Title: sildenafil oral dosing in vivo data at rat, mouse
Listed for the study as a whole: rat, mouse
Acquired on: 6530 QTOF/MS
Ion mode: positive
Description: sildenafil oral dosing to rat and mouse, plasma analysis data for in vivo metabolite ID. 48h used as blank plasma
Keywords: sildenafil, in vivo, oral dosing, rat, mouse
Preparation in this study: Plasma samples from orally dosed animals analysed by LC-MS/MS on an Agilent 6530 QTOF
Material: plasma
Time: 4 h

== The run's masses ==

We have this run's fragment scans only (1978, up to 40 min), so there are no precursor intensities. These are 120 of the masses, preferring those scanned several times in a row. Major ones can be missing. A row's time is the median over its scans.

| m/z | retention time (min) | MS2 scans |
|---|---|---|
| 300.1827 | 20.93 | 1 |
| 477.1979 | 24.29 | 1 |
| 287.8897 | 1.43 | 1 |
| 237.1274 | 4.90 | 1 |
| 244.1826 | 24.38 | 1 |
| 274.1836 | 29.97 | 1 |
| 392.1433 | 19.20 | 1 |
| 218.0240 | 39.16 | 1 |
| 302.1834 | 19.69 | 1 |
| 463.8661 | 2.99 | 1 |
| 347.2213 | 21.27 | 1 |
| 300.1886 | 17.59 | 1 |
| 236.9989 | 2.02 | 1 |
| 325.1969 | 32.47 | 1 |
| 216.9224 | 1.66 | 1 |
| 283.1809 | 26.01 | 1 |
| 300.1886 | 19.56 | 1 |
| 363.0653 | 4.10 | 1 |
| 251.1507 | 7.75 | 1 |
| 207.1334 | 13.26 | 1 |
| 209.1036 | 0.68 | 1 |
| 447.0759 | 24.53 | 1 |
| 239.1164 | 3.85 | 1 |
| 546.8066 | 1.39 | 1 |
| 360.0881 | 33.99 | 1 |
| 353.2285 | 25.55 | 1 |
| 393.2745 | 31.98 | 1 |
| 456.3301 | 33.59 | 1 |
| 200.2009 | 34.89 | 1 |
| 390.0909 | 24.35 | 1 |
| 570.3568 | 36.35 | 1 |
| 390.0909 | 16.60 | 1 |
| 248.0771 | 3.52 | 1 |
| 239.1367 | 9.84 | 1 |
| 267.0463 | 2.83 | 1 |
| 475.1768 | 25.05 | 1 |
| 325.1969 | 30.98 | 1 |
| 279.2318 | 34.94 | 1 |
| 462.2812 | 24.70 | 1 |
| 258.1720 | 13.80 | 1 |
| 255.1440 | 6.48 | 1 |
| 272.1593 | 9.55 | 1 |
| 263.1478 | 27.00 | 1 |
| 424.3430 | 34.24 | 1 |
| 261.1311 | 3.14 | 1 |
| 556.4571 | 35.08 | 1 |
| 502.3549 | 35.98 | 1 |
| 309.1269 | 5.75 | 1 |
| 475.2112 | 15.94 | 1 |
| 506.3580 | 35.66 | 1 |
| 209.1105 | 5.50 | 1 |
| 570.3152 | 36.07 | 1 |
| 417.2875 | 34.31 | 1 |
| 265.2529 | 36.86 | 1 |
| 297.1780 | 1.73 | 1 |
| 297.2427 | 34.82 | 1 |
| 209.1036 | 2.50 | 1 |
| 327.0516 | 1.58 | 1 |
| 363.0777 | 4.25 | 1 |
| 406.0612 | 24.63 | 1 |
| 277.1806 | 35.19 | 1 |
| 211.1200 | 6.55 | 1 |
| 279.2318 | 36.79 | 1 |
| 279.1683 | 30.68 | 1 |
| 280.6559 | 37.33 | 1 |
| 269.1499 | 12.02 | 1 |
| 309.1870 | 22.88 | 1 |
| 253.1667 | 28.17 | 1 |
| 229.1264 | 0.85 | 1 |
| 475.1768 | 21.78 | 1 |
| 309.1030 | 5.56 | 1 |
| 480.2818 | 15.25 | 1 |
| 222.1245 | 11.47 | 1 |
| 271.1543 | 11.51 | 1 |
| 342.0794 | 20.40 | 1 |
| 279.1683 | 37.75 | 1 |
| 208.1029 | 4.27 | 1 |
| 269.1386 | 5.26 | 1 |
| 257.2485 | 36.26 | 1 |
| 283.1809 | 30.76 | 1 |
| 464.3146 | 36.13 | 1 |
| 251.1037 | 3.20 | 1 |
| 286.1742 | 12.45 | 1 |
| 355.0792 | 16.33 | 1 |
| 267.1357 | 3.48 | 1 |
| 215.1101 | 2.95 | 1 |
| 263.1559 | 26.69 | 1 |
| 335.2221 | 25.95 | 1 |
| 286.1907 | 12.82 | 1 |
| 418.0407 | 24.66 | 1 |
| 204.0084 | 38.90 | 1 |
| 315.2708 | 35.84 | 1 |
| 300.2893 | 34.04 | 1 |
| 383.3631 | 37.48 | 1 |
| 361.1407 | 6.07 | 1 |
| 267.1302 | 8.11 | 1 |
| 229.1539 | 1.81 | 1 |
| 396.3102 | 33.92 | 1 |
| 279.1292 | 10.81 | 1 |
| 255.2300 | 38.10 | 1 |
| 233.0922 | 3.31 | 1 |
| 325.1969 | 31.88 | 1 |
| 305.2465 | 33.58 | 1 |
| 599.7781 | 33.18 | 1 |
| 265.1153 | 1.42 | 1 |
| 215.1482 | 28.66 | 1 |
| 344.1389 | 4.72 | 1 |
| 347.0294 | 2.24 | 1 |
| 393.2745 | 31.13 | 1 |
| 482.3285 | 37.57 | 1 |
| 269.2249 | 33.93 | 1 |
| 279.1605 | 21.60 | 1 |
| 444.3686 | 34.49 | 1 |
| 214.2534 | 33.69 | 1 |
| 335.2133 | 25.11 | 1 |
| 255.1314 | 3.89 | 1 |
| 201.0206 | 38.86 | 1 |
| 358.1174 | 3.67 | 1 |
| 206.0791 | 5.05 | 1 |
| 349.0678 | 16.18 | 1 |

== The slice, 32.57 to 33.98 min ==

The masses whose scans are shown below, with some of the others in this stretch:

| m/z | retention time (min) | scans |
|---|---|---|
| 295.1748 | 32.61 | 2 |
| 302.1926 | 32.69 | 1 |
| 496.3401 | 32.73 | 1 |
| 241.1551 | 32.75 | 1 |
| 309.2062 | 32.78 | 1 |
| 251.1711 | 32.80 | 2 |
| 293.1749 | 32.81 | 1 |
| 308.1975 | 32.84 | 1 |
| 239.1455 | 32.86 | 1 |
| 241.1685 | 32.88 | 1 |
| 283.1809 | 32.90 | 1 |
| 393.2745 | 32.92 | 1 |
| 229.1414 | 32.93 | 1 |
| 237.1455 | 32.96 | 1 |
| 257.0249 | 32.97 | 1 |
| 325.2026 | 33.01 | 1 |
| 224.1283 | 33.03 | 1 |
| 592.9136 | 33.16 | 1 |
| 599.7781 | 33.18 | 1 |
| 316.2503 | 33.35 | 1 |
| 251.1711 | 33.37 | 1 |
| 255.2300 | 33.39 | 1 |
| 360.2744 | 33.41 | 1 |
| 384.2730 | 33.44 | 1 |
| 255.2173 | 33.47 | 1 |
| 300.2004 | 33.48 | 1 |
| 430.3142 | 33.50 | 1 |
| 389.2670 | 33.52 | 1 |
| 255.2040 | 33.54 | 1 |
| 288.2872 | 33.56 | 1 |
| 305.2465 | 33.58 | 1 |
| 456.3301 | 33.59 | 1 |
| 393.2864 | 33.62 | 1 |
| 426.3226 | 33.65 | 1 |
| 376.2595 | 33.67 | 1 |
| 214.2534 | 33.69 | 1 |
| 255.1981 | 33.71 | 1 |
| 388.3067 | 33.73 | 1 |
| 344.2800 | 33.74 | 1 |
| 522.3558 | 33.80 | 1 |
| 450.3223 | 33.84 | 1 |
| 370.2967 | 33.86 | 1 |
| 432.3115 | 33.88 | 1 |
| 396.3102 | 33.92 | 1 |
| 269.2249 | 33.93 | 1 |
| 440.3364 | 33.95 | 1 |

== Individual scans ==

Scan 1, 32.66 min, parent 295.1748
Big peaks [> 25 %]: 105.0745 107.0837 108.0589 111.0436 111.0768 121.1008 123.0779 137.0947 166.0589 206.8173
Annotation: No confident match or formula.

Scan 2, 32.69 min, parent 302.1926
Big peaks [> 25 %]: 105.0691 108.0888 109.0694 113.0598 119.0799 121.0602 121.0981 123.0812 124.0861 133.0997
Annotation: Unassigned.

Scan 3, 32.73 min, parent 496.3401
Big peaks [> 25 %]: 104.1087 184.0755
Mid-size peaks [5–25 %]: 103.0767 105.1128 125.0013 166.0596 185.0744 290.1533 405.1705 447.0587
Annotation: Composition C24H51NO7P+; not identified further. Estimated probability 0.99. Likely class: Glycerophospholipids.
Peak assignments: 184.0755 C12H10NO+

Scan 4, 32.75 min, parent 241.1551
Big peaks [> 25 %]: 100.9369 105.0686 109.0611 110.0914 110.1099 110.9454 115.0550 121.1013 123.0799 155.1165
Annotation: Ion formula probably C12H21N2O3+. This scan alone may not settle the call. Much of the strong signal is not assigned to this ion.

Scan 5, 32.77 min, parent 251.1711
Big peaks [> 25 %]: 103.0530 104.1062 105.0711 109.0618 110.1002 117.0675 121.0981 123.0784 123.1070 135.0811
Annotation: No confident match or formula.

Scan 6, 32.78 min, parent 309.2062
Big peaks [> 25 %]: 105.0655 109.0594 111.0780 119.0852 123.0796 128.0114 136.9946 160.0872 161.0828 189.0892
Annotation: Ion formula probably C18H29O4+. Much of the strong signal is not assigned to this ion.

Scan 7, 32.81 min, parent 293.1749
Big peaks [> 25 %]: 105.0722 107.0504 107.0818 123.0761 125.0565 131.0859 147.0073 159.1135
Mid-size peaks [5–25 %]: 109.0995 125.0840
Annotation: Ion formula probably C17H25O4+. Much of the strong signal is not assigned to this ion.

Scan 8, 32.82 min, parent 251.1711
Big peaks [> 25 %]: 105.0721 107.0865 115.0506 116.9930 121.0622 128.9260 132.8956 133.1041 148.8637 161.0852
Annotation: No annotation.

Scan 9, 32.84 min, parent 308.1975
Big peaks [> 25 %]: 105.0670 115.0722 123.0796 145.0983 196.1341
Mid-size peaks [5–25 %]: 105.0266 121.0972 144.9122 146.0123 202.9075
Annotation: By mass alone: 121.0972 C4H13N2O2+.

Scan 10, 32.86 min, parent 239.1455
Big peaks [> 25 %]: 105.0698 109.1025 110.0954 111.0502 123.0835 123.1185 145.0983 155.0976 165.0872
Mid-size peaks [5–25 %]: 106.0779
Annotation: By mass alone: 105.0698 C8H9+.

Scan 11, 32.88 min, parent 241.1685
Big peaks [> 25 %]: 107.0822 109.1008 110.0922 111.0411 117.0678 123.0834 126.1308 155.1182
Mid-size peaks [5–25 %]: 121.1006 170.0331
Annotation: Unknown.

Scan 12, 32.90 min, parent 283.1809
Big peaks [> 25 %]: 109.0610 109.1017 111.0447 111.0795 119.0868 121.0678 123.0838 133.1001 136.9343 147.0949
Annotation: No annotation.

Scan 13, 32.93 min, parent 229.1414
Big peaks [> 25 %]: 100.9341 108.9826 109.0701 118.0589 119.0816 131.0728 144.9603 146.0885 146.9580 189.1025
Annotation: Not annotated.

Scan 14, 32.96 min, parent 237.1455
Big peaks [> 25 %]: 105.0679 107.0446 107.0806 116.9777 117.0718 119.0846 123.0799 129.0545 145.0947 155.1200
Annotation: By mass alone: 129.0545 C6H9O3+.

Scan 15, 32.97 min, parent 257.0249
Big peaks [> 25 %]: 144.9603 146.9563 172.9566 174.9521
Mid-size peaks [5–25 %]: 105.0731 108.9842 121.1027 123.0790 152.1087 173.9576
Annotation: Reads as inorganic or metal-containing ion. Estimated probability 0.80.

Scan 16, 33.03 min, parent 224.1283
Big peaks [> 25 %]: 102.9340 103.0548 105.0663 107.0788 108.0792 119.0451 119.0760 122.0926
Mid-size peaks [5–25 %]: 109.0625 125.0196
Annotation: Ion formula probably C12H18NO3+. Much of the strong signal is not assigned to this ion.

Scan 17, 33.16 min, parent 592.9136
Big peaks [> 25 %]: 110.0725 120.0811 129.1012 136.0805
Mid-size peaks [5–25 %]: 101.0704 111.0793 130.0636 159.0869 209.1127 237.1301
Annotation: By mass alone: 120.0811 C8H10N+.

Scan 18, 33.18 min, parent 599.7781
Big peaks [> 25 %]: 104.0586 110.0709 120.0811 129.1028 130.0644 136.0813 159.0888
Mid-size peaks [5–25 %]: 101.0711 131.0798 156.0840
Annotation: By mass alone: 129.1028 C6H13N2O+, 120.0811 C8H10N+, 110.0709 C5H8N3+, 101.0711 C4H9N2O+.

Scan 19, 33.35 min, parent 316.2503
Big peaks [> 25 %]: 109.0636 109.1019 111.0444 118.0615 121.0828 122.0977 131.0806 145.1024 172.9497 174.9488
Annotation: By mass alone: 111.0444 C6H7O2+.

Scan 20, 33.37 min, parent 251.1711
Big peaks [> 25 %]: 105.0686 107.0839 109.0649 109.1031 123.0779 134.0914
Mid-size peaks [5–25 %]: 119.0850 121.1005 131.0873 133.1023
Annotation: Not annotated.

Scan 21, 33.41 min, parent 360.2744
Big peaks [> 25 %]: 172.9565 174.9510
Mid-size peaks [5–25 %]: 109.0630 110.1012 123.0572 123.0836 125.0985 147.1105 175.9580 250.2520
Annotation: Ion formula probably C19H38NO5+. This spectrum alone may not be enough to confirm it. Much of the strong signal is not assigned to this ion.

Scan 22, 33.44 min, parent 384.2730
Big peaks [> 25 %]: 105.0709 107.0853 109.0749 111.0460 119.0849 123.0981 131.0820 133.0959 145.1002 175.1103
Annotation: By mass alone: 131.0820 C5H11N2O2+, 107.0853 C8H11+.

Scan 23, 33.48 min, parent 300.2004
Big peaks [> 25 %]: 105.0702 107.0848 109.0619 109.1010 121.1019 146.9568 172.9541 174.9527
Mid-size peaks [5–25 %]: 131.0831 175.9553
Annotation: By mass alone: 109.1010 C8H13+.

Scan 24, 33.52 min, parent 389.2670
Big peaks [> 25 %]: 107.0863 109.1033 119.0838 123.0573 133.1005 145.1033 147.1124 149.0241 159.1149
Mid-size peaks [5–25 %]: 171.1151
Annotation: Unknown.

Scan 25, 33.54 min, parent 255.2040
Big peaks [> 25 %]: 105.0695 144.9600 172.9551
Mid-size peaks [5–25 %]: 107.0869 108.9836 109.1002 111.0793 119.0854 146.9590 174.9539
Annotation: Unknown.

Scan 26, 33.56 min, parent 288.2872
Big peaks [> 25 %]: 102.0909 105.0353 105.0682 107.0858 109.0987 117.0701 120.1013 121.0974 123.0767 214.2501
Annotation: Unknown.

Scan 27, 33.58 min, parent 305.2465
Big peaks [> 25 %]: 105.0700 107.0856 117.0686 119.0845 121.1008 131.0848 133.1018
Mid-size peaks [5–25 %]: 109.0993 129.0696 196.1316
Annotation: By mass alone: 107.0856 C8H11+, 105.0700 C8H9+.

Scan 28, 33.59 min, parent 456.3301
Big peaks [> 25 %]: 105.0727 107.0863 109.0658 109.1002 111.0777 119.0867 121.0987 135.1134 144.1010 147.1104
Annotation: Unknown.

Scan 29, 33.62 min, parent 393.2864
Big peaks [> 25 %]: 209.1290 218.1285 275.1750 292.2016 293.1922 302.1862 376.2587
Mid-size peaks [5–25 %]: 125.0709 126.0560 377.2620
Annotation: Ion formula probably C21H37N4O3+. Estimated probability 0.81.
Peak assignments: 376.2587 C21H34N3O3+ loss of NH3 | 292.2016 C16H26N3O2+ loss of C5H11NO | 275.1750 C16H23N2O2+ loss of C5H14N2O | 218.1285 C12H16N3O+ loss of C9H21NO2 | 209.1290 C11H17N2O2+ loss of C10H20N2O | 126.0560 C6H8NO2+ | 125.0709 C6H9N2O+

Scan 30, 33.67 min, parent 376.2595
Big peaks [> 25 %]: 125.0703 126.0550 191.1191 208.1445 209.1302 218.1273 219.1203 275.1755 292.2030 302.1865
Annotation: Tentatively CC(C)(C)C(=O)Nc1cc(NC(=O)C(C)(C)C)cc(NC(=O)C(C)(C)C)c1 (C21H33N3O3, [M+H]+). Estimated probability 0.64. Likely class: Benzene and substituted derivatives.
Ranked candidates for C21H33N3O3 [M+H]+: CC(C)(C)C(=O)Nc1cc(NC(=O)C(C)(C)C)cc(NC(=O)C(C)(C)C)c1, p=0.64 | other, p=0.36
Peak assignments: 302.1865 C17H24N3O2+ loss of C4H10O | 292.2030 C16H26N3O2+ loss of C5H8O | 275.1755 C16H23N2O2+ loss of C5H11NO | 208.1445 C11H18N3O+ loss of C10H16O2 | 126.0550 C6H8NO2+ | 125.0703 C6H9N2O+

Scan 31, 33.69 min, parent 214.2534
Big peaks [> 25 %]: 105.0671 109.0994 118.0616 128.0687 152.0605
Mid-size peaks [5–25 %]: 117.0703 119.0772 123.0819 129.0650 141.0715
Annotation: Ion formula probably C14H32N+. This scan alone may not settle the call. Much of the strong signal is not assigned to this ion.

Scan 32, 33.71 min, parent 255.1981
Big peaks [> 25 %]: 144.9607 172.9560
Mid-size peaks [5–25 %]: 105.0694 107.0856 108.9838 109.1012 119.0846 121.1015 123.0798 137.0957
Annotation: Unassigned.

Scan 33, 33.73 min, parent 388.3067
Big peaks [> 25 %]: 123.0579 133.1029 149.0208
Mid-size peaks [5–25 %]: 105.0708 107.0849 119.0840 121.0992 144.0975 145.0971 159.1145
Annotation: By mass alone: 145.0971 C6H13N2O2+.

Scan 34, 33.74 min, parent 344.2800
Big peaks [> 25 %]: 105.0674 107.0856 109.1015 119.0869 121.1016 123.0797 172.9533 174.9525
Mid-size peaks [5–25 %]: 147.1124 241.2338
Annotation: Ion formula probably C19H38NO4+. This scan alone may not settle the call. Much of the strong signal is not assigned to this ion.

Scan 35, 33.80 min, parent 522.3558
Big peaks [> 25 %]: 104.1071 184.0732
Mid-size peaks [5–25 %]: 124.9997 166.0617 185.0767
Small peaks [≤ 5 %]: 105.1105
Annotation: Fragments are those of a lysophosphatidylcholine. Mass fits LPC 18:1, C26H52NO7P, as [M+H]+.
Peak assignments: 184.0732 C5H15NO4P+ | 124.9997 C2H6O4P+ | 104.1071 C5H14NO+

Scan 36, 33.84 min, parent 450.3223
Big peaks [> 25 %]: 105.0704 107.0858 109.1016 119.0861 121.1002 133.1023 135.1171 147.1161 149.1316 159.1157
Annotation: Tentatively glycodeoxycholic acid, CC(CCC(=O)NCC(=O)O)C1CCC2C3CCC4CC(O)CCC4(C)C3CC(O)C12C or a related isomer (C26H43NO5, [M+H]+). Estimated probability 0.69.
Ranked candidates for C26H43NO5 [M+H]+: glycodeoxycholic acid, CC(CCC(=O)NCC(=O)O)C1CCC2C3CCC4CC(O)CCC4(C)C3CC(O)C12C, p=0.17 | other, p=0.83
Peak assignments: 149.1316 C11H17+ | 147.1161 C11H15+ | 135.1171 C10H15+ | 119.0861 C9H11+ | 109.1016 C8H13+ | 107.0858 C8H11+ | 105.0704 C8H9+

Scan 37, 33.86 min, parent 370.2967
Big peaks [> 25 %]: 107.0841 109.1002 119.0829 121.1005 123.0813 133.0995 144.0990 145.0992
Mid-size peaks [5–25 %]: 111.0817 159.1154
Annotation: Composition C21H40NO4+; not identified further. This scan alone may not settle the call.

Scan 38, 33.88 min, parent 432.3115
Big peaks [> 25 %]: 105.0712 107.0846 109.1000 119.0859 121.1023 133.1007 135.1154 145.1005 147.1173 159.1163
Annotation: Composition C26H42NO4+; not identified further. Estimated probability 0.95.
Ranked candidates for C26H43NO5 [M+H-H2O]+: glycodeoxycholic acid, CC(CCC(=O)NCC(=O)O)C1CCC2C3CCC4CC(O)CCC4(C)C3CC(O)C12C, p=0.08 | Glycoursodeoxycholic acid, CC(CCC(=O)NCC(=O)O)C1CCC2C3C(O)CC4CC(O)CCC4(C)C3CCC12C, p=0.04 | Glycohyodeoxycholic acid, CC(CCC(=O)NCC(=O)O)C1CCC2C3CC(O)C4CC(O)CCC4(C)C3CCC12C, p=0.03 | other, p=0.85
Peak assignments: 159.1163 C12H15+ | 147.1173 C11H15+ | 145.1005 C11H13+ | 133.1007 C10H13+ | 119.0859 C9H11+ | 107.0846 C8H11+

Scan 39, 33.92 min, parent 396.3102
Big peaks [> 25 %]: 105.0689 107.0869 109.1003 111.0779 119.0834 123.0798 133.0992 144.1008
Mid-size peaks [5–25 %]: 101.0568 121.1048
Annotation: Composition C23H42NO4+; not identified further. This scan alone may not settle the call. Much of the strong signal is not assigned to this ion.

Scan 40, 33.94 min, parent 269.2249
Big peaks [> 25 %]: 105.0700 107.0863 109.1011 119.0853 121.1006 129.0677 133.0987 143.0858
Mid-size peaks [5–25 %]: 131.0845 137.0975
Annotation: By mass alone: 143.0858 C11H11+, 119.0853 C9H11+, 109.1011 C8H13+, 105.0700 C8H9+.

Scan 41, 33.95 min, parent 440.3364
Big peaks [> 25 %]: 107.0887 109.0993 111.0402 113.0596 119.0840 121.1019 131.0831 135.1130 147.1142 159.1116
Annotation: Ion formula probably C25H46NO5+. This scan alone may not settle the call. Much of the strong signal is not assigned to this ion.

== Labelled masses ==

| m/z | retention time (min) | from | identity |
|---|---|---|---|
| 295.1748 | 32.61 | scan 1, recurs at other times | unknown (perhaps background, or a peak's tail) |
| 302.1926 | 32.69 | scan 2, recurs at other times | unknown (perhaps background, or a peak's tail) |
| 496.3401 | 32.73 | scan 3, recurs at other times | C24H51NO7P+ (perhaps background, or a peak's tail) |
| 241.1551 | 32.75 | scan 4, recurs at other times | tentatively C12H21N2O3+ (the spectrum may be mixed) (perhaps background, or a peak's tail) |
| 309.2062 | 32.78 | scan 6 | tentatively C18H29O4+ (the spectrum may be mixed) |
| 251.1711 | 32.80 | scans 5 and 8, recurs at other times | unknown (perhaps background, or a peak's tail) |
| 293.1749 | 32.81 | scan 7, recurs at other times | tentatively C17H25O4+ (the spectrum may be mixed) (perhaps background, or a peak's tail) |
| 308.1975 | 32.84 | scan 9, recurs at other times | unknown (perhaps background, or a peak's tail) |
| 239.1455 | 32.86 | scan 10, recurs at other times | unknown (perhaps background, or a peak's tail) |
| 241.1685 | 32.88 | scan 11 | unknown |
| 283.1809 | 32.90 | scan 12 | unknown |
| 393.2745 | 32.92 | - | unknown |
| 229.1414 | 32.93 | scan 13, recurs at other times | unknown (perhaps background, or a peak's tail) |
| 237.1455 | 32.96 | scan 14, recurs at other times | unknown (perhaps background, or a peak's tail) |
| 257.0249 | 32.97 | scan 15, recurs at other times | probably an inorganic or metal-containing ion (perhaps background, or a peak's tail) |
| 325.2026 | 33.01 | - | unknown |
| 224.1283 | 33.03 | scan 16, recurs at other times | tentatively C12H18NO3+ (the spectrum may be mixed) (perhaps background, or a peak's tail) |
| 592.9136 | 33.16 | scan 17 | unknown |
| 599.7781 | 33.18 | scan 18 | unknown |
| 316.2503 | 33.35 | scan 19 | unknown |
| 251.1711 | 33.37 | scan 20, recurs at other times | unknown (perhaps background, or a peak's tail) |
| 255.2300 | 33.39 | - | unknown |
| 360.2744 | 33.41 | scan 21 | tentatively C19H38NO5+ (the spectrum may be mixed) |
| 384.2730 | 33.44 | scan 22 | unknown |
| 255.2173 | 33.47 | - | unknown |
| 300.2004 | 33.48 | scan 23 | unknown |
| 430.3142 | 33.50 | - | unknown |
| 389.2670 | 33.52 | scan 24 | unknown |
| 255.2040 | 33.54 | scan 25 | unknown |
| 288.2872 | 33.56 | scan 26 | unknown |
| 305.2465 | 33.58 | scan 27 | unknown |
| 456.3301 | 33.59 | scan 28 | unknown |
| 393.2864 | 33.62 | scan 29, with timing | probably [M+NH4]+ of the molecule that gives 376.2595 (C21H33N3O3), usually a lab contaminant |
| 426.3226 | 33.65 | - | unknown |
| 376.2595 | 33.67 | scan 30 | tentatively CC(C)(C)C(=O)Nc1cc(NC(=O)C(C)(C)C)cc(NC(=O)C(C)(C)C)c1, C21H33N3O3 [M+H]+, usually a lab contaminant |
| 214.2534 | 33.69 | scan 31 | tentatively C14H32N+ (the spectrum may be mixed) |
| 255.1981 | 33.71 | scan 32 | unknown |
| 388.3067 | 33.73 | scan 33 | unknown |
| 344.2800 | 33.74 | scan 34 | tentatively C19H38NO4+ (the spectrum may be mixed) |
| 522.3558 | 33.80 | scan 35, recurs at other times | LPC 18:1, C26H52NO7P [M+H]+ (perhaps background, or a peak's tail) |
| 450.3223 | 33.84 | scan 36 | tentatively glycodeoxycholic acid or an isomer, C26H43NO5 [M+H]+ |
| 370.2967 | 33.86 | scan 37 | probably C21H40NO4+ |
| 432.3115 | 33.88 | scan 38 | C26H42NO4+ |
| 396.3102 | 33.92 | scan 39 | probably C23H42NO4+ (the spectrum may be mixed) |
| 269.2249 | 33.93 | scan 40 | unknown |
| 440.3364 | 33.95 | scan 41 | tentatively C25H46NO5+ (the spectrum may be mixed) |

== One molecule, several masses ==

- At 33.67 min, 2 masses probably come from one molecule, tentatively CC(C)(C)C(=O)Nc1cc(NC(=O)C(C)(C)C)cc(NC(=O)C(C)(C)C)c1 (C21H33N3O3), usually a lab contaminant: 376.2595 [M+H]+ and 393.2864 [M+NH4]+.